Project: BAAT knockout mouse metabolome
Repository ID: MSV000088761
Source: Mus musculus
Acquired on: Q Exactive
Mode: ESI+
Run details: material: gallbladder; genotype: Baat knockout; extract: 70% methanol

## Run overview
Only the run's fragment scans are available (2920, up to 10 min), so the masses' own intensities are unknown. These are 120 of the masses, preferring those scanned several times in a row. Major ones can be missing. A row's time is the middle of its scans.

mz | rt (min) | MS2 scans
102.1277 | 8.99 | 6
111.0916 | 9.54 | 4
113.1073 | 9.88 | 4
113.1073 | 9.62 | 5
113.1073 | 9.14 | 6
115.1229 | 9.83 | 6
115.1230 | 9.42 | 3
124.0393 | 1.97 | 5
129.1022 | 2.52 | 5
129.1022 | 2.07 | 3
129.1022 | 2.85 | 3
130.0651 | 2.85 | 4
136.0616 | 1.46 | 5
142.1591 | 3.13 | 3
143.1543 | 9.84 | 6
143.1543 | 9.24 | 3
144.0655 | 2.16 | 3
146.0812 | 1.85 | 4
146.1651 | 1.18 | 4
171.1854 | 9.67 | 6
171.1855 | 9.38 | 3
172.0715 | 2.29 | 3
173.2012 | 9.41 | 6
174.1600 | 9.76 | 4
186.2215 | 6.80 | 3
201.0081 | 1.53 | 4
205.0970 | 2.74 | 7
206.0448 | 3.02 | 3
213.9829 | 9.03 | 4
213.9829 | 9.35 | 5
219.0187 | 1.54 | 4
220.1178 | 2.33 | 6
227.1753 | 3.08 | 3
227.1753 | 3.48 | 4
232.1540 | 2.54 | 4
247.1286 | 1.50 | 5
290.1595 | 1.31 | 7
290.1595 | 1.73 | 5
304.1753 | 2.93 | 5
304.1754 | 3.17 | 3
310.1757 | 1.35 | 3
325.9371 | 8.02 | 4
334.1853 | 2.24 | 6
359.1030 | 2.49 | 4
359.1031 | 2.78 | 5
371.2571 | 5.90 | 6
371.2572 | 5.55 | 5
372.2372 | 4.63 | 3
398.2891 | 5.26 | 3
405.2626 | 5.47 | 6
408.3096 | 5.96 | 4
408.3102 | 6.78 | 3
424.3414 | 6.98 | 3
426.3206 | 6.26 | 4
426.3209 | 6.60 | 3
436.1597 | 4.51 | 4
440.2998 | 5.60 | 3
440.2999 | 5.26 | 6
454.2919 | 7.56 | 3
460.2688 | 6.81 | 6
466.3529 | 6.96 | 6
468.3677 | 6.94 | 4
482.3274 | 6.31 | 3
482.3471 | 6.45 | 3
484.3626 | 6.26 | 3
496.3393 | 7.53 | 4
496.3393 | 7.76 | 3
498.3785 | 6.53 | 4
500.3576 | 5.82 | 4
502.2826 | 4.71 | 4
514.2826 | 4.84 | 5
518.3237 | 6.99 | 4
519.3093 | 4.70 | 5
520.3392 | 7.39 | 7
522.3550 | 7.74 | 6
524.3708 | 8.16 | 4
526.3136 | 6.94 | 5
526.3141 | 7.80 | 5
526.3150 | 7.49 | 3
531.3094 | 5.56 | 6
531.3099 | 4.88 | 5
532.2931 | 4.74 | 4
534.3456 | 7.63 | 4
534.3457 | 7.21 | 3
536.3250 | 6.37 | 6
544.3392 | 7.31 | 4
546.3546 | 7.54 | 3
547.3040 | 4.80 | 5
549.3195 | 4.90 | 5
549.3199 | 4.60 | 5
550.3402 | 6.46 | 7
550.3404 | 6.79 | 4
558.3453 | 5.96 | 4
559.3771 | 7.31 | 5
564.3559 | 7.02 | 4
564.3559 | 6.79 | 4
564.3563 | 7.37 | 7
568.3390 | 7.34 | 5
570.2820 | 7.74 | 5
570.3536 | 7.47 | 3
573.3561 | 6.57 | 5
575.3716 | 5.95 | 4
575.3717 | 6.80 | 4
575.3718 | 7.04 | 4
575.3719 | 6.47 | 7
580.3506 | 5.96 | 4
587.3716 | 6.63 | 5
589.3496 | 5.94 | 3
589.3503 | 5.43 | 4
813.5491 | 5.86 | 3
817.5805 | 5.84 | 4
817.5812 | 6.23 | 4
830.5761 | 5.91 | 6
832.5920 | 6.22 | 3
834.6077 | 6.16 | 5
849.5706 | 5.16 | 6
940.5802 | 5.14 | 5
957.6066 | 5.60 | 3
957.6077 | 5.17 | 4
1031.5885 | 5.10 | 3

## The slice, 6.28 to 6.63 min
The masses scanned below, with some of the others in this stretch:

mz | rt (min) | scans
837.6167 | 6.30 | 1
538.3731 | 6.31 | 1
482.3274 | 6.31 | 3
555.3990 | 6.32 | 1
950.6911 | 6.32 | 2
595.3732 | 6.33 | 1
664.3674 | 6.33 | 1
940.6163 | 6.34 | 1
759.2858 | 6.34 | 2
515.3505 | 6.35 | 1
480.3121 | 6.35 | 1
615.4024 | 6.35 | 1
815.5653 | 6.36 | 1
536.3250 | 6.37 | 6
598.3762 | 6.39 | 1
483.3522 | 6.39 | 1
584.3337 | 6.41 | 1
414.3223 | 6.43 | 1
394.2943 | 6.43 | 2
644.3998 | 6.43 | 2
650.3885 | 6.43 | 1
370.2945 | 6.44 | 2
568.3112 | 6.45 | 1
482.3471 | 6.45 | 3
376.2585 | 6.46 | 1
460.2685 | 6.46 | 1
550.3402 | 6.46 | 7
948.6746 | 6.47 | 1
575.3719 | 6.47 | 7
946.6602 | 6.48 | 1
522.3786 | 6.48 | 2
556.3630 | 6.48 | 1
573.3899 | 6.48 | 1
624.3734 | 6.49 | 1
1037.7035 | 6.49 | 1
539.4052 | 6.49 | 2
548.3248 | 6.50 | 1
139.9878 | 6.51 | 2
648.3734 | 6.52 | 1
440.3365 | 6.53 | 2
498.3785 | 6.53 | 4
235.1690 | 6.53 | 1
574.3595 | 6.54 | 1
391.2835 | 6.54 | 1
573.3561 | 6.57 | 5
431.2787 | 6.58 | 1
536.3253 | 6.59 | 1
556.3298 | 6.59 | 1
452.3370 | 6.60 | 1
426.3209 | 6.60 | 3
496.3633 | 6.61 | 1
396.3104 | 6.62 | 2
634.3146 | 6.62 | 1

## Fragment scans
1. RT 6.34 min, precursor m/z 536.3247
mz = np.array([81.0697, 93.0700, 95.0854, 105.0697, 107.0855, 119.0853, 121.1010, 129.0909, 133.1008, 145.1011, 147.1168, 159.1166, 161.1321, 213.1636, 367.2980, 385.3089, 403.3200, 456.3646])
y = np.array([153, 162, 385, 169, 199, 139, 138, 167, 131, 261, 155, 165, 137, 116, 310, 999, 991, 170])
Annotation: Ion C26H50NO8S+, likely [M+NH4]+ of C26H46O8S; structure open. Estimated probability 0.98. Likely class: Steroids and steroid derivatives.
Peak assignments:
81.0697 C6H9+
93.0700 C7H9+
95.0854 C7H11+
105.0697 C8H9+
107.0855 C8H11+
119.0853 C9H11+
121.1010 C9H13+
129.0909 C7H13O2+
133.1008 C10H13+
145.1011 C11H13+
147.1168 C11H15+
159.1166 C12H15+
161.1321 C12H17+
213.1636 C16H21+
Structure candidates for C26H46O8S [M+NH4]+, most likely first:
18% CC(CCC(CCO)OS(=O)(=O)O)C1CCC2C3C(O)CC4CC(O)CCC4(C)C3CC(O)C12C
7% CC(CCC(O)CCOS(=O)(=O)O)C1CCC2C3C(O)CC4CC(O)CCC4(C)C3CC(O)C12C (in silico)
75% something else

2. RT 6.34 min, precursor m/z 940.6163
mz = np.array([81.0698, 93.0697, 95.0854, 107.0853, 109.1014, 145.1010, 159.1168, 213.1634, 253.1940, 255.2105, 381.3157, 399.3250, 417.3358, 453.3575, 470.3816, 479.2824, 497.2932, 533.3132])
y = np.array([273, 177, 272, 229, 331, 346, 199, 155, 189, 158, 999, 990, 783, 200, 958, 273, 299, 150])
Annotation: Low-mass fragments fit 159.1168 C12H15+, 145.1010 C11H13+, 109.1014 C8H13+, 107.0853 C8H11+, 95.0854 C7H11+, 93.0697 C7H9+, 81.0698 C6H9+.

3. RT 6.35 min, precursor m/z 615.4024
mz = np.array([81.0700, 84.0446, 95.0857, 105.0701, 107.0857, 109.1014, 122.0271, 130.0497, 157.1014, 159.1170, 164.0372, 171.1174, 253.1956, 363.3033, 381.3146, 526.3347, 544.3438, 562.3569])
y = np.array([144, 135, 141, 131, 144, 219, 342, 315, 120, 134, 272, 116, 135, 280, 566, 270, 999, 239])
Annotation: Tentative formulas, best first: C32H59N2O7S+ 0.70. Under C32H59N2O7S+: fragment formulas: 562.3569 C32H52NO5S+, 544.3438 C32H50NO4S+, 526.3347 C32H48NO3S+, 363.3033 C19H43N2O2S+, 253.1956 C19H25+, 171.1174 C13H15+, 164.0372 C5H10NO3S+, 159.1170 C12H15+, 157.1014 C12H13+, 130.0497 C5H8NO3+, 122.0271 C3H8NO2S+, 109.1014 C8H13+, 107.0857 C8H11+, 105.0701 C8H9+, 95.0857 C7H11+, 84.0446 C4H6NO+, 81.0700 C6H9+.

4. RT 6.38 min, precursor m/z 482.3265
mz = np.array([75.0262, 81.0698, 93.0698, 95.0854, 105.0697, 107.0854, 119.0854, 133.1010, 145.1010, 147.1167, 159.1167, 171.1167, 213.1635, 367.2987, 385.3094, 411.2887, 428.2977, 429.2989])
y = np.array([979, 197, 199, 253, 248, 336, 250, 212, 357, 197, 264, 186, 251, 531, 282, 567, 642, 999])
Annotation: Ion C27H48NO4S+, likely [M+H]+ of C27H47NO4S; structure open. Estimated probability 0.92. Likely class: Steroids and steroid derivatives.
Peak assignments:
75.0262 C3H7S+
81.0698 C6H9+
93.0698 C7H9+
95.0854 C7H11+
105.0697 C8H9+
107.0854 C8H11+
119.0854 C9H11+
133.1010 C10H13+
145.1010 C11H13+
147.1167 C11H15+
159.1167 C12H15+
171.1167 C13H15+
213.1635 C16H21+
367.2987 C26H39O+
385.3094 C26H41O2+
428.2977 C27H42NOS+ (loss of 3 H2O)
Structure candidates for C27H47NO4S [M+H]+, most likely first:
45% CSCCNC(=O)CCC(C)C1CCC2C3C(O)CC4CC(O)CCC4(C)C3CC(O)C12C
14% CSCCNC(=O)CCC(C)C1CCC2C3C(O)C(O)C4CC(O)CCC4(C)C3CCC12C
3% CSCCNC(=O)CCC(C)C1C(O)CC2C3C(O)CC4CC(O)CCC4(C)C3CCC21C (in silico)
38% something else

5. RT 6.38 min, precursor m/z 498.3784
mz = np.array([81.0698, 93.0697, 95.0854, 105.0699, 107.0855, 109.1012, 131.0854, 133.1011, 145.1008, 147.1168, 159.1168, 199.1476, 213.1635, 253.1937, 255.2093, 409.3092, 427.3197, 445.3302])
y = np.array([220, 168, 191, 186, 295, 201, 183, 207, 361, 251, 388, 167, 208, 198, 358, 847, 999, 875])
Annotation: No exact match. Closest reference: a known compound, CCC1C(O)C2C(CC(O)C3(C)C(C(C)CC(C)C(=O)O)CCC23)C2(C)CCC(O)CC12 ([M+NH4]+ 468.3684), shifted by +30.0106 (+CH2O). 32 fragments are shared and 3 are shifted. Formula C28H48O6, [M+NH4]+. The scaffold is a hypothesis.
Peak assignments:
81.0698 C6H9+
93.0697 C7H9+
95.0854 C7H11+
105.0699 C8H9+
107.0855 C8H11+
109.1012 C8H13+
131.0854 C10H11+
133.1011 C10H13+
145.1008 C11H13+
147.1168 C11H15+
159.1168 C12H15+
199.1476 C15H19+
213.1635 C16H21+
253.1937 C19H25+
427.3197 C28H43O3+
445.3302 C28H45O4+ (loss of 2 H2O + NH3)

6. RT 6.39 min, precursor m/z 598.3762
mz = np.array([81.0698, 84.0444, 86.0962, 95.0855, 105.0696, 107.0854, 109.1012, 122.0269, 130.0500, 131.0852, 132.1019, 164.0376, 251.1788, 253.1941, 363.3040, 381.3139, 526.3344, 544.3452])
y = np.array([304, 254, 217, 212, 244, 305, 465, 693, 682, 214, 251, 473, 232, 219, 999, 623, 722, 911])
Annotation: Ion formula probably C32H56NO7S+. Estimated probability 0.69.
Peak assignments:
81.0698 C6H9+
84.0444 C4H6NO+
86.0962 C5H12N+
95.0855 C7H11+
105.0696 C8H9+
107.0854 C8H11+
109.1012 C8H13+
122.0269 C3H8NO2S+
130.0500 C5H8NO3+
131.0852 C10H11+
132.1019 C6H14NO2+
164.0376 C5H10NO3S+
251.1788 C19H23+
253.1941 C19H25+
381.3139 C27H41O+
526.3344 C32H48NO3S+
544.3452 C32H50NO4S+ (loss of 3 H2O)

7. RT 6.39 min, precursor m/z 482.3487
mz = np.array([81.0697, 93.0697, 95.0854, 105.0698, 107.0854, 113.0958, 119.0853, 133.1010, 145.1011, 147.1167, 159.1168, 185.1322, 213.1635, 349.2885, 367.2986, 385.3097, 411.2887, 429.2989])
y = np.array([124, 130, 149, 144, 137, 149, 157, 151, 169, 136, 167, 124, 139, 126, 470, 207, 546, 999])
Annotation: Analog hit: 3-Dehydrocholic acid | CC(CCC(=O)O)C1CCC2C3C(O)CC4CC(=O)CCC4(C)C3CC(O)C12C | [M+NH4]+ | delta +58.0419 | +C3H6O. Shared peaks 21, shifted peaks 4. So [M+NH4]+ of C27H44O6. The formula is firmer than the structure.
Peak assignments:
81.0697 C6H9+
93.0697 C7H9+
95.0854 C7H11+
105.0698 C8H9+
107.0854 C8H11+
113.0958 C7H13O+
119.0853 C9H11+
133.1010 C10H13+
145.1011 C11H13+
147.1167 C11H15+
159.1168 C12H15+
185.1322 C14H17+
411.2887 C27H39O3+
429.2989 C27H41O4+ (loss of 2 H2O + NH3)

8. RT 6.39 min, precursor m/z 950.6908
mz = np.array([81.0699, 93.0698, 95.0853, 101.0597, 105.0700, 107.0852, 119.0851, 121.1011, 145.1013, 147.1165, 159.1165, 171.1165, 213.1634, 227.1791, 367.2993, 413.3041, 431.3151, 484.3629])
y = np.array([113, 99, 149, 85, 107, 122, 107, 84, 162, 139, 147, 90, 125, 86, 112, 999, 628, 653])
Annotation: [2M+NH4]+ of C27H46O6; probably CC(CCCC(CO)C(=O)O)C1CCC2C3C(O)CC4CC(O)CCC4(C)C3CC(O)C12C or a near isomer. Estimated probability 0.72. Likely class: Steroids and steroid derivatives. This ion alone may not settle the call.
Peak assignments:
81.0699 C6H9+
93.0698 C7H9+
95.0853 C7H11+
101.0597 C5H9O2+
105.0700 C8H9+
107.0852 C8H11+
119.0851 C9H11+
121.1011 C9H13+
145.1013 C11H13+
147.1165 C11H15+
159.1165 C12H15+
171.1165 C13H15+
213.1634 C16H21+
227.1791 C17H23+
367.2993 C26H39O+
413.3041 C27H41O3+
431.3151 C27H43O4+
484.3629 C27H50NO6+

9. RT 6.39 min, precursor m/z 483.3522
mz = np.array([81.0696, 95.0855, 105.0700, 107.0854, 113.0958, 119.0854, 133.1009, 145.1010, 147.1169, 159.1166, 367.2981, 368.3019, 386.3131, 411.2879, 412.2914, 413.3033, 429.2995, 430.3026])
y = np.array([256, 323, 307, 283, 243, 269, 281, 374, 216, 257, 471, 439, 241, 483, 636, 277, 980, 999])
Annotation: Ion C27H48NO6+, likely [M+NH4]+ of C27H44O6; structure open. Estimated probability 0.92. Likely class: Steroids and steroid derivatives. What was isolated is the M+1 isotope of that ion.

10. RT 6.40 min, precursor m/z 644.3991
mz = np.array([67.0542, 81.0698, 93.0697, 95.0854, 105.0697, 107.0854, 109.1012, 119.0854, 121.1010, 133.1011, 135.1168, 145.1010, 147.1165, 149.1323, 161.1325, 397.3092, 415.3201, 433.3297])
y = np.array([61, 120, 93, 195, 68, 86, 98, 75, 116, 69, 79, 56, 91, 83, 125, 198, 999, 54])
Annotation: Ion C33H58NO11+, likely [M+NH4]+ of C33H54O11; structure open. Estimated probability 0.94. Likely class: Steroids and steroid derivatives.
Peak assignments:
67.0542 C5H7+
81.0698 C6H9+
93.0697 C7H9+
95.0854 C7H11+
105.0697 C8H9+
107.0854 C8H11+
109.1012 C8H13+
119.0854 C9H11+
121.1010 C9H13+
133.1011 C10H13+
135.1168 C10H15+
145.1010 C11H13+
147.1165 C11H15+
149.1323 C11H17+
161.1325 C12H17+
415.3201 C27H43O3+
433.3297 C27H45O4+

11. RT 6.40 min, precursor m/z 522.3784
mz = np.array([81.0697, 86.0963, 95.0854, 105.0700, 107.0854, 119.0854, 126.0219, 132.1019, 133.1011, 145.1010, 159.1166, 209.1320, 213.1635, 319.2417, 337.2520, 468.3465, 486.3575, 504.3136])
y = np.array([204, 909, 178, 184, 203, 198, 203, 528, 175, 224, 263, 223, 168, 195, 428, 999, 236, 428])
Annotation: [M+H]+ of C30H51NO6; probably Leucocholic acid, CC(C)CC(NC(=O)CCC(C)C1CCC2C3C(O)CC4CC(O)CCC4(C)C3CC(O)C12C)C(=O)O or a near isomer. Estimated probability 0.90. Likely class: Steroids and steroid derivatives.
Peak assignments:
81.0697 C6H9+
86.0963 C5H12N+
95.0854 C7H11+
105.0700 C8H9+
107.0854 C8H11+
119.0854 C9H11+
132.1019 C6H14NO2+
133.1011 C10H13+
145.1010 C11H13+
159.1166 C12H15+
209.1320 C16H17+
213.1635 C16H21+
468.3465 C30H46NO3+ (loss of 3 H2O)
486.3575 C30H48NO4+ (loss of 2 H2O)

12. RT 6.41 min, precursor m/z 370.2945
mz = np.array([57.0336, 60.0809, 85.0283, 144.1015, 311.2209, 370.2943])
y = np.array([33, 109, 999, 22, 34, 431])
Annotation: [M+H]+ of CAR 14:1, C21H39NO4 (rule-based lipid annotation).
Peak assignments:
60.0809 C3H10N+
85.0283 C4H5O2+
370.2943 C21H40NO4+ precursor

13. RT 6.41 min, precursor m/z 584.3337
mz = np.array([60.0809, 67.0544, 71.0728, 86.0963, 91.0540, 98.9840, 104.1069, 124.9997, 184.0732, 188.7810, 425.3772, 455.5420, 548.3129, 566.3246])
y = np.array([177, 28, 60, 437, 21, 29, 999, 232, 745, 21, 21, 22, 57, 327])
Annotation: Tentatively the lipid LPC 22:6;O (C30H50NO8P, [M+H]+). Estimated probability 0.59.
Peak assignments:
60.0809 C3H10N+
86.0963 C5H12N+
104.1069 C5H14NO+
124.9997 C2H6O4P+
184.0732 C5H15NO4P+
548.3129 C30H47NO6P+ (loss of 2 H2O)
566.3246 C30H49NO7P+ (loss of H2O)

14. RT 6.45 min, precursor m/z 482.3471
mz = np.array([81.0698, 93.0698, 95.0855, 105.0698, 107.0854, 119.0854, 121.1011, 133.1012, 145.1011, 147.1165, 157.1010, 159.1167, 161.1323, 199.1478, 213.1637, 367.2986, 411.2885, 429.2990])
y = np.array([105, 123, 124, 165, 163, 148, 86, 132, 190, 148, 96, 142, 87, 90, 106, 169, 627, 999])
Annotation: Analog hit: 3-Dehydrocholic acid | CC(CCC(=O)O)C1CCC2C3C(O)CC4CC(=O)CCC4(C)C3CC(O)C12C | [M+NH4]+ | delta +58.0419 | +C3H6O. (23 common, 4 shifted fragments) Formula C27H44O6, [M+NH4]+. The scaffold is a hypothesis.
Peak assignments:
81.0698 C6H9+
93.0698 C7H9+
95.0855 C7H11+
105.0698 C8H9+
107.0854 C8H11+
119.0854 C9H11+
121.1011 C9H13+
133.1012 C10H13+
145.1011 C11H13+
147.1165 C11H15+
157.1010 C12H13+
159.1167 C12H15+
199.1478 C15H19+
411.2885 C27H39O3+
429.2990 C27H41O4+ (loss of 2 H2O + NH3)

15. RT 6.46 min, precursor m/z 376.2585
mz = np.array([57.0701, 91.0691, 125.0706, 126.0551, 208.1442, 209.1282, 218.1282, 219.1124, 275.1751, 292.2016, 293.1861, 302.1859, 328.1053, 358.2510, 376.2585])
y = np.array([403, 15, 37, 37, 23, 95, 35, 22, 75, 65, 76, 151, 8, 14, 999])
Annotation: Likely CC(C)(C)C(=O)Nc1cc(NC(=O)C(C)(C)C)cc(NC(=O)C(C)(C)C)c1 (C21H33N3O3, [M+H]+). Estimated probability 0.75. Likely class: Benzene and substituted derivatives.
Peak assignments:
57.0701 C4H9+
125.0706 C6H9N2O+
126.0551 C6H8NO2+
208.1442 C11H18N3O+ (loss of C10H16O2)
209.1282 C11H17N2O2+ (loss of C10H17NO)
218.1282 C12H16N3O+ (loss of C9H18O2)
219.1124 C12H15N2O2+ (loss of C9H19NO)
275.1751 C16H23N2O2+ (loss of C5H11NO)
292.2016 C16H26N3O2+ (loss of C5H8O)
293.1861 C16H25N2O3+ (loss of C5H9N)
302.1859 C17H24N3O2+ (loss of C4H10O)
376.2585 C21H34N3O3+ precursor
Structure candidates for C21H33N3O3 [M+H]+, most likely first:
75% CC(C)(C)C(=O)Nc1cc(NC(=O)C(C)(C)C)cc(NC(=O)C(C)(C)C)c1
25% something else

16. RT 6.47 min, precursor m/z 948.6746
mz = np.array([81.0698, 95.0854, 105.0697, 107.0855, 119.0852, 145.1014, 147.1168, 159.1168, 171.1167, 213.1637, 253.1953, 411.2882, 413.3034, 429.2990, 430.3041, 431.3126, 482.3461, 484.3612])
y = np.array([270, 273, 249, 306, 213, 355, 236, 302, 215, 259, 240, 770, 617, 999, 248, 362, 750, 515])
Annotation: Low-mass fragments fit 171.1167 C13H15+, 159.1168 C12H15+, 147.1168 C11H15+, 145.1014 C11H13+, 119.0852 C9H11+, 107.0855 C8H11+, 105.0697 C8H9+, 95.0854 C7H11+, 81.0698 C6H9+.

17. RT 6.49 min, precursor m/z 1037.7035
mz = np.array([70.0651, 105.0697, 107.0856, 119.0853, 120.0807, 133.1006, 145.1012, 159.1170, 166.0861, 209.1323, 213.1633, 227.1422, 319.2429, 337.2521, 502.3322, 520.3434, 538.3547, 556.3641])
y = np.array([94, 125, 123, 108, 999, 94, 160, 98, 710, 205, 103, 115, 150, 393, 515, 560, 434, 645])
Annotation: Low-mass fragments fit 159.1170 C12H15+, 145.1012 C11H13+, 133.1006 C10H13+, 120.0807 C8H10N+, 119.0853 C9H11+, 107.0856 C8H11+, 105.0697 C8H9+, 70.0651 C4H8N+. Possible markers: 120.0807 (phenylalanine immonium).

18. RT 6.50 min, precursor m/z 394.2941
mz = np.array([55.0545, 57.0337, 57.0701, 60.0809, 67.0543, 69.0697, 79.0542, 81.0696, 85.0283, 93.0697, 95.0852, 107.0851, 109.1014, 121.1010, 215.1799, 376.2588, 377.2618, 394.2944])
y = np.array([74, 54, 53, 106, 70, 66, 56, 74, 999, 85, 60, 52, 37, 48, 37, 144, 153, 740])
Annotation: The ion is C23H40NO4+. Estimated probability 1.00. Likely class: Fatty Acyls.
Peak assignments:
55.0545 C4H7+
57.0337 C3H5O+
57.0701 C4H9+
60.0809 C3H10N+
67.0543 C5H7+
69.0697 C5H9+
79.0542 C6H7+
81.0696 C6H9+
85.0283 C4H5O2+
93.0697 C7H9+
95.0852 C7H11+
107.0851 C8H11+
121.1010 C9H13+
376.2588 C23H36O4+•
394.2944 C23H40NO4+ precursor

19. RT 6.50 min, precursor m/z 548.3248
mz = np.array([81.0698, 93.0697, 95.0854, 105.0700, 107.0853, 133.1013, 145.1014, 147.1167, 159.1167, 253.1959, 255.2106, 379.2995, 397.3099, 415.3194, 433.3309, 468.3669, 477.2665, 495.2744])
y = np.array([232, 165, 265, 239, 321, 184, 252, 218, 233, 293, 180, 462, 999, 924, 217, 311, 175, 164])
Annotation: Ion formula probably C27H50NO8S+. Estimated probability 0.74. Likely class: Steroids and steroid derivatives.
Peak assignments:
81.0698 C6H9+
93.0697 C7H9+
95.0854 C7H11+
105.0700 C8H9+
107.0853 C8H11+
133.1013 C10H13+
145.1014 C11H13+
147.1167 C11H15+
159.1167 C12H15+
253.1959 C19H25+
255.2106 C19H27+
468.3669 C27H50NO5+ (loss of SO3)
477.2665 C27H41O5S+

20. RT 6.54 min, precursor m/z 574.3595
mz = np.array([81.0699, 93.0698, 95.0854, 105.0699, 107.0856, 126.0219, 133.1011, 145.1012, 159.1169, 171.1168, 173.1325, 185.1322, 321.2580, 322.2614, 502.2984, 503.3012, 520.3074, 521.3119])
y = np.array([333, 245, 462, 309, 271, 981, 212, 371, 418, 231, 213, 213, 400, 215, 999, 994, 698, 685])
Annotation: Ion C29H53N2O7S+, likely [M+NH4]+ of C29H49NO7S; structure open. Estimated probability 0.84. Likely class: Steroids and steroid derivatives. What was isolated is the M+1 isotope of that ion.

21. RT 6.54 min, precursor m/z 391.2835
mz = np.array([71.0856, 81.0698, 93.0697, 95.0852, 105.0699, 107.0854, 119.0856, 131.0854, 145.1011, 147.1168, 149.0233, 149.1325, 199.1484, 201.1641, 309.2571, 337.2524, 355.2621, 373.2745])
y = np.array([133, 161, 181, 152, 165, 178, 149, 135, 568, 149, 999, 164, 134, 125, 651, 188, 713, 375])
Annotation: The ion is C24H39O4+. Estimated probability 1.00. Likely class: Steroids and steroid derivatives.
Peak assignments:
71.0856 C5H11+
81.0698 C6H9+
93.0697 C7H9+
95.0852 C7H11+
105.0699 C8H9+
107.0854 C8H11+
119.0856 C9H11+
131.0854 C10H11+
145.1011 C11H13+
147.1168 C11H15+
149.0233 C8H5O3+
149.1325 C11H17+
199.1484 C15H19+ (loss of C9H20O4)
201.1641 C15H21+ (loss of C9H18O4)
309.2571 C23H33+
337.2524 C24H33O+ (loss of 3 H2O)
355.2621 C24H35O2+ (loss of 2 H2O)
373.2745 C24H37O3+ (loss of H2O)

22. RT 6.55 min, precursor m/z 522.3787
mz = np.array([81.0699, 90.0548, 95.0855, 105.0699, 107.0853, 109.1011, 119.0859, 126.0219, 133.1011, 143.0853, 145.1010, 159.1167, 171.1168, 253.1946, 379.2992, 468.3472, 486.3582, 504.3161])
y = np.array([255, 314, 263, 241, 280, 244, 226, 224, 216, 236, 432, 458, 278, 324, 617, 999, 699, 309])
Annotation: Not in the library, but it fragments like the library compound (CC(NCCCC(C)C1CCC2C3C(O)CC4CC(O)CCC4(C)C3CC(O)C12C)C(=O)O) offset by +56.0262 = +C3H4O. (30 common, 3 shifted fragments) Formula C30H51NO6, [M+H]+. The scaffold is a hypothesis.
Peak assignments:
81.0699 C6H9+
95.0855 C7H11+
105.0699 C8H9+
107.0853 C8H11+
109.1011 C8H13+
119.0859 C9H11+
133.1011 C10H13+
143.0853 C11H11+
145.1010 C11H13+
159.1167 C12H15+
171.1168 C13H15+
253.1946 C19H25+
379.2992 C27H39O+
468.3472 C30H46NO3+ (loss of 3 H2O)
486.3582 C30H48NO4+ (loss of 2 H2O)

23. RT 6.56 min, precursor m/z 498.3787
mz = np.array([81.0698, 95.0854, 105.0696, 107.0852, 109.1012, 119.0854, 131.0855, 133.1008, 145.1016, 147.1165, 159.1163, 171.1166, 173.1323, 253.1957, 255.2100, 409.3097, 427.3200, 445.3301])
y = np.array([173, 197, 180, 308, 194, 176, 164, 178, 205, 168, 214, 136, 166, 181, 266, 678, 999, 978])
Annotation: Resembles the [M+NH4]+ spectrum of trihydroxycholestanoic acid (CC(CCCC(C)C1CCC2C3C(O)CC4CC(O)CCC4(C)C3CC(O)C12C)C(=O)O, m/z 468.3684); the precursor differs by +CH2O. (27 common, 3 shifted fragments) Ion C28H52NO6+, neutral C28H48O6. The link is tentative.
Peak assignments:
81.0698 C6H9+
95.0854 C7H11+
105.0696 C8H9+
107.0852 C8H11+
109.1012 C8H13+
119.0854 C9H11+
131.0855 C10H11+
133.1008 C10H13+
145.1016 C11H13+
147.1165 C11H15+
159.1163 C12H15+
171.1166 C13H15+
173.1323 C13H17+
253.1957 C19H25+
255.2100 C19H27+
409.3097 C28H41O2+
427.3200 C28H43O3+
445.3301 C28H45O4+ (loss of 2 H2O + NH3)

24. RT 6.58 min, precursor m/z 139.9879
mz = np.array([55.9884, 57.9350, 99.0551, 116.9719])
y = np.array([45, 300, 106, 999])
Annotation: Reads as inorganic or metal-containing ion. Estimated probability 0.80.

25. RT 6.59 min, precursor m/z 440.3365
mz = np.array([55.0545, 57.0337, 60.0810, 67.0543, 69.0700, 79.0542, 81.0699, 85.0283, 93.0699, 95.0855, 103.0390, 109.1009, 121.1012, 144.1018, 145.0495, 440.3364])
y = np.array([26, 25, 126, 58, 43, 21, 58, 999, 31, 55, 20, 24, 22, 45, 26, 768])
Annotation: acylcarnitine; CAR 18:2;O; C25H45NO5; [M+H]+.
Peak assignments:
60.0810 C3H10N+
67.0543 C5H7+
69.0700 C5H9+
81.0699 C6H9+
85.0283 C4H5O2+
95.0855 C7H11+
144.1018 C7H14NO2+
440.3364 C25H46NO5+ precursor

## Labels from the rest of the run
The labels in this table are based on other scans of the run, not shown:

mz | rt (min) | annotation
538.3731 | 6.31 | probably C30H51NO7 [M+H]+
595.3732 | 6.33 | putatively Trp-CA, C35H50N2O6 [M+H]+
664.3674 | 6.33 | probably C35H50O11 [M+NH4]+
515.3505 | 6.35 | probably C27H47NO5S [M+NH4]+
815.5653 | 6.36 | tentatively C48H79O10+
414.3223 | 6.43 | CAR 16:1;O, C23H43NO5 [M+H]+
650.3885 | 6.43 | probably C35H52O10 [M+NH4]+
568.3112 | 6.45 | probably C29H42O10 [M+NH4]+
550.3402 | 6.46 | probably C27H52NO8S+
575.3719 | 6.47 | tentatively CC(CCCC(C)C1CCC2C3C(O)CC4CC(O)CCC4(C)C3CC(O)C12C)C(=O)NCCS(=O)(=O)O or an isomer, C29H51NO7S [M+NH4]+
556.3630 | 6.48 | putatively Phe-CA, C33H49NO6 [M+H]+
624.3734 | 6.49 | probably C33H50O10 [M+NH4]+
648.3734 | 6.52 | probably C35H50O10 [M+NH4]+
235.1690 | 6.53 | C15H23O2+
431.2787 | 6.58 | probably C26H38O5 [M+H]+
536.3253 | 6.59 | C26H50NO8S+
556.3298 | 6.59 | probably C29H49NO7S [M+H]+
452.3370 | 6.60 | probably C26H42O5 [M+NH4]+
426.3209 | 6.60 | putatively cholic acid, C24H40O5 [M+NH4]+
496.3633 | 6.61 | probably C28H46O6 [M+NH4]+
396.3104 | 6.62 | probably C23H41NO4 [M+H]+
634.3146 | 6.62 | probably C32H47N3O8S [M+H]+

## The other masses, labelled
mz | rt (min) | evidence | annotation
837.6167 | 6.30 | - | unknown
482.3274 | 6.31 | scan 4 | probably C27H47NO4S [M+H]+
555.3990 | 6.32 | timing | probably [M+NH4]+ of the molecule that gives 538.3731 (C30H51NO7)
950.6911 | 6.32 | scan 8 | likely CC(CCCC(CO)C(=O)O)C1CCC2C3C(O)CC4CC(O)CCC4(C)C3CC(O)C12C or an isomer, C27H46O6 [2M+NH4]+
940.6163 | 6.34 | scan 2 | unknown
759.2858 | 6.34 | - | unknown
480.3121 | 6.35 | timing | probably [M+H-H2O]+ of the molecule that gives 515.3505 (C27H47NO5S)
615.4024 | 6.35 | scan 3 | unknown
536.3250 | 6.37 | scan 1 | probably C26H46O8S [M+NH4]+
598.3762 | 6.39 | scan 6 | tentatively C32H56NO7S+
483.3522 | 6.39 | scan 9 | perhaps an isotope peak of C27H48NO6+
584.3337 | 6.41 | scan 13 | tentatively LPC 22:6;O, C30H50NO8P [M+H]+
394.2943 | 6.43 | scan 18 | C23H40NO4+
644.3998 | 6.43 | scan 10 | probably C33H54O11 [M+NH4]+
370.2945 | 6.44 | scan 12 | CAR 14:1, C21H39NO4 [M+H]+
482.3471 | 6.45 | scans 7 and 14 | probably C27H44O6 [M+NH4]+
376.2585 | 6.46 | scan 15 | likely CC(C)(C)C(=O)Nc1cc(NC(=O)C(C)(C)C)cc(NC(=O)C(C)(C)C)c1, C21H33N3O3 [M+H]+, usually a lab contaminant
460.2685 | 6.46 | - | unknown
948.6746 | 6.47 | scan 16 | unknown
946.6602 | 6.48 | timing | probably [2M+NH4]+ of the molecule that gives 482.3471 (C27H44O6)
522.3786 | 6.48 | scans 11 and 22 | likely Leucocholic acid or an isomer, C30H51NO6 [M+H]+
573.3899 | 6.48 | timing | probably [M+NH4]+ of the molecule that gives 556.3630 (putatively Phe-CA)
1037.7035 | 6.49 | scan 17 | unknown
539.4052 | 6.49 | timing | probably [M+NH4]+ of the molecule that gives 522.3786 (likely Leucocholic acid or an isomer)
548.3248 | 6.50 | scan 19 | tentatively C27H50NO8S+
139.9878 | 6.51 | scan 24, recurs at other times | probably an inorganic or metal-containing ion (perhaps background, or a peak's tail)
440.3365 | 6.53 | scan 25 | CAR 18:2;O, C25H45NO5 [M+H]+
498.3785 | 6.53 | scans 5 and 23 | probably C28H48O6 [M+NH4]+
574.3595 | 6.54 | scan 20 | perhaps an isotope peak of C29H53N2O7S+
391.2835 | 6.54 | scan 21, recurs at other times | C24H39O4+ (perhaps background, or a peak's tail)
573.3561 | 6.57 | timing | probably [M+NH4]+ of the molecule that gives 556.3298 (C29H49NO7S)

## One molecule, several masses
- At 6.31 min, 2 masses probably come from one molecule, C30H51NO7: 538.3731 [M+H]+ and 555.3990 [M+NH4]+.
- At 6.35 min, 2 masses probably come from one molecule, C27H47NO5S: 515.3505 [M+NH4]+ and 480.3121 [M+H-H2O]+.
- At 6.45 min, 2 masses probably come from one molecule, C27H44O6: 482.3471 [M+NH4]+ and 946.6602 [2M+NH4]+.
- At 6.48 min, 2 masses probably come from one molecule, likely Leucocholic acid or an isomer (C30H51NO6): 522.3786 [M+H]+ and 539.4052 [M+NH4]+.
- At 6.48 min, 2 masses probably come from one molecule, putatively Phe-CA (C33H49NO6): 556.3630 [M+H]+ and 573.3899 [M+NH4]+.
- At 6.59 min, 2 masses probably come from one molecule, C29H49NO7S: 556.3298 [M+H]+ and 573.3561 [M+NH4]+.